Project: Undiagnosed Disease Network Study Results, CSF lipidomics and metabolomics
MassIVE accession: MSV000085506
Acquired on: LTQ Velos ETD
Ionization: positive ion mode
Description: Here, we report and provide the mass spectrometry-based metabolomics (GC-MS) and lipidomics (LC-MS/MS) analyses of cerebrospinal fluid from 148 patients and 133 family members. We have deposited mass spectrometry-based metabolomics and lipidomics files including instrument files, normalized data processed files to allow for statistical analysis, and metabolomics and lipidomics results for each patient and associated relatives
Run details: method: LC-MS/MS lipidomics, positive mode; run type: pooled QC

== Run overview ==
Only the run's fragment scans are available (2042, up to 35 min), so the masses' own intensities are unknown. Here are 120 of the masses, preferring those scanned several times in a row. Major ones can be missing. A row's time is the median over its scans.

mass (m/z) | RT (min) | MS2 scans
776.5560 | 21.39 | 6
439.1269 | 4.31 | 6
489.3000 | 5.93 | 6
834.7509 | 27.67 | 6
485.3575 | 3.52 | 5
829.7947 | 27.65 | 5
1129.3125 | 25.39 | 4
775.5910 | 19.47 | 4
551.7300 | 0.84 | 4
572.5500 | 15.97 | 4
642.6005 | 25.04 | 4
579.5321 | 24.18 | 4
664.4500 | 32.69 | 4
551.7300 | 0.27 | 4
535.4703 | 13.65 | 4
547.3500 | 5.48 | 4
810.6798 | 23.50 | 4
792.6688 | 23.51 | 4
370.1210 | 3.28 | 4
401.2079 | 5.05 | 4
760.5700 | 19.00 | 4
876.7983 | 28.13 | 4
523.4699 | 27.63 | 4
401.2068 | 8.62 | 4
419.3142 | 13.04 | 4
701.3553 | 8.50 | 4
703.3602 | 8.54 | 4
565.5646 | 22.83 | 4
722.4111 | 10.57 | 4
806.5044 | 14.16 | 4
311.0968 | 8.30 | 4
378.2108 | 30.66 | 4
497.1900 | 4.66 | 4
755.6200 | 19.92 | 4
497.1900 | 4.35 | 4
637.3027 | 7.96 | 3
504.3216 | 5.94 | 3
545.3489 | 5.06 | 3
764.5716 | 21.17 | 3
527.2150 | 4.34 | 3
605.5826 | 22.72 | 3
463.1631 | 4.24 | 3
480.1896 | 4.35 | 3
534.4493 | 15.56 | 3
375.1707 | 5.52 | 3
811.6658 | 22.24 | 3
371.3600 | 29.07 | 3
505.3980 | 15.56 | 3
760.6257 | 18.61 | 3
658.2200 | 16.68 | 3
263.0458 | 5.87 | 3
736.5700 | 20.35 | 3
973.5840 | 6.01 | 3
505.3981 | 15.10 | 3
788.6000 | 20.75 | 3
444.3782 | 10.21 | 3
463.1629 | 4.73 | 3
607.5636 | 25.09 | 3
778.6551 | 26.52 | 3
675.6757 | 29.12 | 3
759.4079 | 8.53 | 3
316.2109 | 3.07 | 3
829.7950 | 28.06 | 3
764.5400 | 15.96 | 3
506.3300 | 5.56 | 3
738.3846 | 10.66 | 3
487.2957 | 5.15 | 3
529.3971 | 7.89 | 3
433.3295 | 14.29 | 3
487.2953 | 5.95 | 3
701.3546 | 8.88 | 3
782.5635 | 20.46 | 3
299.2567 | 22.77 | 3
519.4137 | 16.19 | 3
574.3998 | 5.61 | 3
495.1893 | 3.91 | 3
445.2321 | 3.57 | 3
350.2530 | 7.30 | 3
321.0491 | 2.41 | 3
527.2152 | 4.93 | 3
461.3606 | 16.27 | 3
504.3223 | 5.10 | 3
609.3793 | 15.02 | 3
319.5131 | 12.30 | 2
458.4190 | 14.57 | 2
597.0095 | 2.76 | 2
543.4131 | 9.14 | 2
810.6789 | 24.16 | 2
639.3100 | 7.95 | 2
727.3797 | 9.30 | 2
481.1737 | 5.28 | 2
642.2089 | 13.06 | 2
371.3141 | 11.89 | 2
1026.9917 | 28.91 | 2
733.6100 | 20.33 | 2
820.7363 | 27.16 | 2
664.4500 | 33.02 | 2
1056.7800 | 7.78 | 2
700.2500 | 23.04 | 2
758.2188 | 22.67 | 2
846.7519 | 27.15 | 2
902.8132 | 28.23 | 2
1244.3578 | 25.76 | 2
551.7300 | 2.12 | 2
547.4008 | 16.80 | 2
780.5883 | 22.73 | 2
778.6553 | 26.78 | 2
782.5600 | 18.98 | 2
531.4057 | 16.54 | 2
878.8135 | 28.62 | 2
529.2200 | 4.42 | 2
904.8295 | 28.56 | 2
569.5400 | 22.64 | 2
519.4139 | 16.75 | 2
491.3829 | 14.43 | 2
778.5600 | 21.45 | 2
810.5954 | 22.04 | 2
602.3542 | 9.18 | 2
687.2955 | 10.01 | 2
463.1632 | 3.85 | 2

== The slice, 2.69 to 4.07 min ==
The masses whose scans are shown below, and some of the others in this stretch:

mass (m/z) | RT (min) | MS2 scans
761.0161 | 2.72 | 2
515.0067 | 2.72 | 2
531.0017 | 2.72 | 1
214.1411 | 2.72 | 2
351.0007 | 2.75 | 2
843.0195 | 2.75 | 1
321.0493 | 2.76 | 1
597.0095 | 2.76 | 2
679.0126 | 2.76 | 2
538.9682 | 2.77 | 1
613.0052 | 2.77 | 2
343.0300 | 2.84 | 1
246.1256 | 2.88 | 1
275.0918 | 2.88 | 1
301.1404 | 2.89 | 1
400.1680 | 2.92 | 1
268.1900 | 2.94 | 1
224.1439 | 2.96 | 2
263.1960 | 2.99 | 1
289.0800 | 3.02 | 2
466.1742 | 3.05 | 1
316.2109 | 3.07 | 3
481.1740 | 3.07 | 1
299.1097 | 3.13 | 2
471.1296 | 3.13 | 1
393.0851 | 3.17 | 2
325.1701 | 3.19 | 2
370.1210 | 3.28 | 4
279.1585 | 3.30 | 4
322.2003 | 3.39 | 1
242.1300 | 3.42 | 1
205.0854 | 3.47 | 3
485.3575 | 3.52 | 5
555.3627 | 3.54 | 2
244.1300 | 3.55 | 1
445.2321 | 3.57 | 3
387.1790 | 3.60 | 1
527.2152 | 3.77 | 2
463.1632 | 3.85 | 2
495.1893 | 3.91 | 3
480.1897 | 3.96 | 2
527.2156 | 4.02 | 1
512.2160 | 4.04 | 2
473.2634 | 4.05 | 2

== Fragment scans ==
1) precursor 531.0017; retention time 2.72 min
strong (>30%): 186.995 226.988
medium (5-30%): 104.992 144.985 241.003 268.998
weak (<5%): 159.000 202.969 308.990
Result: Reads as inorganic or metal-containing ion. A better scan would help confirm this.

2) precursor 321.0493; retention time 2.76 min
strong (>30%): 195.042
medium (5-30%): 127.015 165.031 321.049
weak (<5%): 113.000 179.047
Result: Ranked ion formulas (unconfirmed): C8H19O9P2+, score 0.68. If right, neutral C8H18O9P2, [M+H]+.

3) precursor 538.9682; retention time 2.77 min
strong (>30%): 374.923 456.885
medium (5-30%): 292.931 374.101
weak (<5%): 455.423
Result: Reads as inorganic or metal-containing ion.

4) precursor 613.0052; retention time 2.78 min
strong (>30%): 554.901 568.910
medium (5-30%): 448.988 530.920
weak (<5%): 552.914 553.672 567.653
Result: Reads as inorganic or metal-containing ion.

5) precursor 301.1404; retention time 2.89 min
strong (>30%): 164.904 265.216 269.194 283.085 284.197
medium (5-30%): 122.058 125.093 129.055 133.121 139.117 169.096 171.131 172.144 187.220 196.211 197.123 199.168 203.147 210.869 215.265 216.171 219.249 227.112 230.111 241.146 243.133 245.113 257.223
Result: Tentative composition C16H22NaO4+. A better scan would help confirm this.

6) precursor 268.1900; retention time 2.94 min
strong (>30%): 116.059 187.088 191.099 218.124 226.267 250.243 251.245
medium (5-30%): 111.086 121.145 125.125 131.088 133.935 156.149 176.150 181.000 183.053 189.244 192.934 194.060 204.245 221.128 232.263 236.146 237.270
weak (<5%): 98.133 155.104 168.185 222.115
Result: Tentative composition C15H26NO3+. Much of the strong signal is not assigned to this ion.

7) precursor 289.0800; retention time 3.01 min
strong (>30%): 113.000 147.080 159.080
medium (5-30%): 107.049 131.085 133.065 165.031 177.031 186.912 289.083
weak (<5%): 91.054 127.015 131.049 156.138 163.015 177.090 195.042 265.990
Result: Low-mass fragments fit 131.085 C10H11+, 107.049 C7H7O+.

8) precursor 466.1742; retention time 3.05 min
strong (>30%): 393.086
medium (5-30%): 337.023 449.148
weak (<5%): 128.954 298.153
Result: Ranked ion formulas (unconfirmed): C28H24N3O4+, score 0.76.

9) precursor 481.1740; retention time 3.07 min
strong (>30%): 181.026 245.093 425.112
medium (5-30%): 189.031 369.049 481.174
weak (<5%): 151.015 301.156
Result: Precursor loses C4H8 to 425.112. Ranked ion formulas (unconfirmed): C20H35O9P2+, score 0.18.

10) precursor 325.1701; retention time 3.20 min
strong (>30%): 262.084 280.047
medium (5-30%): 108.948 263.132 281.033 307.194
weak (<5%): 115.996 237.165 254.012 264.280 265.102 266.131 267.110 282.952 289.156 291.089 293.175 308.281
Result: Composition C20H22FN2O+; not identified further. A better scan would help confirm this. Much of the strong signal is not assigned to this ion.

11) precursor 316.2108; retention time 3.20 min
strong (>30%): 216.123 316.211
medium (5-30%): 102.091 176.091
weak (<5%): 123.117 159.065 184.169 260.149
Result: [M+H]+ of C16H29NO5; best candidate, uncertain: COC(=O)CCC(=O)OCCN1C(C)(C)CC(O)CC1(C)C.
Candidates for C16H29NO5 [M+H]+, with the chance of each: COC(=O)CCC(=O)OCCN1C(C)(C)CC(O)CC1(C)C, p=0.64 | C=C(CC(=O)OC)OOCCN1C(C)(C)CC(O)CC1(C)C, p=0.06 | COC(=O)CCC(=O)OCCN1C(C)(C)CCC(O)C1(C)C, p=0.03 | not listed, p=0.27

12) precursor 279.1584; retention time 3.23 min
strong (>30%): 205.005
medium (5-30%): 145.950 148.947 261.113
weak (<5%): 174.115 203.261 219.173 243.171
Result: Composition C16H23O4+; not identified further. A better scan would help confirm this. Much of the strong signal is not assigned to this ion.

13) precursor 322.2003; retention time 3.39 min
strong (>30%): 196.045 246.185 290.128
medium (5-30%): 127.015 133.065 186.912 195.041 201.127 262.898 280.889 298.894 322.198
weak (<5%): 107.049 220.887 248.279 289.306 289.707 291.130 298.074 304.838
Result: Composition C18H28NO4+; not identified further. A better scan would help confirm this.

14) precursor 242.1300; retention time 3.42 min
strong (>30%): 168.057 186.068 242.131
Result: Precursor loses C4H8 to 186.068. [M+H]+ of C13H20ClNO, probably threo-Dihydrobupropion, CC(NC(C)(C)C)C(O)c1cccc(Cl)c1. Class: Benzene and substituted derivatives.
Candidates for C13H20ClNO [M+H]+, with the chance of each: threo-Dihydrobupropion, CC(NC(C)(C)C)C(O)c1cccc(Cl)c1, p=0.74 | 2-[tert-butyl(methyl)amino]-1-(2-chlorophenyl)ethanol, CN(CC(O)c1ccccc1Cl)C(C)(C)C (in silico), p=0.03 | not listed, p=0.23

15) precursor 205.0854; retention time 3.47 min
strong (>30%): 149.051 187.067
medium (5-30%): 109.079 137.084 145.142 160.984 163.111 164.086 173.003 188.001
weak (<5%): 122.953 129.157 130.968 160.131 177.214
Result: Tentative composition C12H13O3+. A better scan would help confirm this. Much of the strong signal is not assigned to this ion.

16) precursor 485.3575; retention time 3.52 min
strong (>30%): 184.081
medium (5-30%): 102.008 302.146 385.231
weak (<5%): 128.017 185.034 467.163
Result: Ion C26H49N2O6+, likely [M+H]+ of C26H48N2O6; structure open. A better scan would help confirm this.
Candidates for C26H48N2O6 [M+H]+, with the chance of each: CC1(C)CC(OC(=O)CCC(=O)OC2CC(C)(C)N(CCO)C(C)(C)C2)CC(C)(C)N1CCO, p=0.18 | CC1(C)CC(O)CC(C)(C)N1CCOC(=O)CCC(=O)OCCN1C(C)(C)CC(O)CC1(C)C (in silico), p=0.07 | CCON1C(C)(C)CC(OC(=O)CCC(=O)OC2CC(C)(C)N(OCC)C(C)(C)C2)CC1(C)C, p=0.05 | CC(O)N1C(C)(C)CC(OC(=O)CCC(=O)OC2CC(C)(C)N(C(C)O)C(C)(C)C2)CC1(C)C, p=0.04 | not listed, p=0.66

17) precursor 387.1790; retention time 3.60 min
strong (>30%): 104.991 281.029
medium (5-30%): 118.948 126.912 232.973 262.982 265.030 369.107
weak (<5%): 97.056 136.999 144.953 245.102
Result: Tentative composition C22H27O6+. A better scan would help confirm this. Much of the strong signal is not assigned to this ion.

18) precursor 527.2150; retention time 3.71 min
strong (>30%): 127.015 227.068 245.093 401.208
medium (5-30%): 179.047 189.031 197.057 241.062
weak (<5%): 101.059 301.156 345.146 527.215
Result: Ion C22H41O10P2+, likely [M+H]+ of C22H40O10P2; structure open.
Candidates for C22H40O10P2 [M+H]+, with the chance of each: COP(=O)(OC)OCC(CO)(CO)COP(=O)(OC)Oc1ccc(C(C)(C)C)cc1C(C)(C)C (in silico), p=0.14 | not listed, p=0.86

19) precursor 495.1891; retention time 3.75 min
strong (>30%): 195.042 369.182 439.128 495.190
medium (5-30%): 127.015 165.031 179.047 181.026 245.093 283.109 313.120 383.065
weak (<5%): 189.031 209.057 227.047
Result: Precursor loses C4H8 to 439.128. Ranked ion formulas (unconfirmed): C21H37O9P2+, score 0.85. If right, neutral C21H36O9P2, [M+H]+.

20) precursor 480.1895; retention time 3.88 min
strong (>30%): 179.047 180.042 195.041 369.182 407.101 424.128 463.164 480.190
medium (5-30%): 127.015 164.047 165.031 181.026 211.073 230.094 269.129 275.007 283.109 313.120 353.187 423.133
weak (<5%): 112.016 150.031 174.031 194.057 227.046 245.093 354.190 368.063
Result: Precursor loses NH3 to 463.164, C4H8 to 424.128. Ranked ion formulas (unconfirmed): C20H36NO8P2+, score 0.36.

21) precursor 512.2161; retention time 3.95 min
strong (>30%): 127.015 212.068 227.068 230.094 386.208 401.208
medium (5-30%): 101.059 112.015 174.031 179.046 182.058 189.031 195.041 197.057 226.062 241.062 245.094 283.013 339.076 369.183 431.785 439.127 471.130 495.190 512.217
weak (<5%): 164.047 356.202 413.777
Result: Precursor loses NH3 to 495.190. Low-mass fragments fit 101.059 C5H9O2+. Ranked ion formulas (unconfirmed): C21H40NO9P2+, score 0.85.

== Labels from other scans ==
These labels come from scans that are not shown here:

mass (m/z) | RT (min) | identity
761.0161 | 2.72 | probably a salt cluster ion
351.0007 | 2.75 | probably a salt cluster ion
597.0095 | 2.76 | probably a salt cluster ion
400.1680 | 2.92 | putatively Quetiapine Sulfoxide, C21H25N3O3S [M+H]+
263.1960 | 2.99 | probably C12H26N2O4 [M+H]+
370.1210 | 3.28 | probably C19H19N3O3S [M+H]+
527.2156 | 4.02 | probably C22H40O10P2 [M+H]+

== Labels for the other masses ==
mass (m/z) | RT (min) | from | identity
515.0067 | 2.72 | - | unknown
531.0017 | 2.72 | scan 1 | probably an inorganic or metal-containing ion
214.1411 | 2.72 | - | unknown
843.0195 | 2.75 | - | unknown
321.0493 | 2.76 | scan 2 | unknown
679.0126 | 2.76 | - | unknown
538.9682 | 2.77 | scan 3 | probably an inorganic or metal-containing ion
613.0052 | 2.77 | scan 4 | probably an inorganic or metal-containing ion
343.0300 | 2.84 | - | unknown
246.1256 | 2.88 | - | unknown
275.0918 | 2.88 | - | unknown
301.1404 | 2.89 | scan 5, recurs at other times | tentatively C16H22NaO4+ (perhaps background, or a peak's tail)
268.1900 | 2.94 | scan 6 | tentatively C15H26NO3+ (the spectrum may be mixed)
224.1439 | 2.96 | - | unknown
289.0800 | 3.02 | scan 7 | unknown
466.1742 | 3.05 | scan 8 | unknown
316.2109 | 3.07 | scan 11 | tentatively COC(=O)CCC(=O)OCCN1C(C)(C)CC(O)CC1(C)C, C16H29NO5 [M+H]+, usually a lab contaminant
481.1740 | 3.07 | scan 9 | unknown
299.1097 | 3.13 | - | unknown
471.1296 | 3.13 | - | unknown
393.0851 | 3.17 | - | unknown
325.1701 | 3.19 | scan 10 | probably C20H22FN2O+ (the spectrum may be mixed)
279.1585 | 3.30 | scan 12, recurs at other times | probably C16H23O4+ (the spectrum may be mixed) (perhaps background, or a peak's tail)
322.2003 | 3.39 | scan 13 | probably C18H28NO4+
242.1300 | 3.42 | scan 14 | likely threo-Dihydrobupropion, C13H20ClNO [M+H]+
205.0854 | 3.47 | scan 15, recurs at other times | tentatively C12H13O3+ (the spectrum may be mixed) (perhaps background, or a peak's tail)
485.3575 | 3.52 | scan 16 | probably C26H48N2O6 [M+H]+
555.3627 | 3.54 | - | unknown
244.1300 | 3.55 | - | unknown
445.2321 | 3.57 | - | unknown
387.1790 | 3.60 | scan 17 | tentatively C22H27O6+ (the spectrum may be mixed)
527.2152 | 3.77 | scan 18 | probably C22H40O10P2 [M+H]+
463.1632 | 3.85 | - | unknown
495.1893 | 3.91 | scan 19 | unknown
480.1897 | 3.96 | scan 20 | unknown
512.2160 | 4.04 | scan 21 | unknown
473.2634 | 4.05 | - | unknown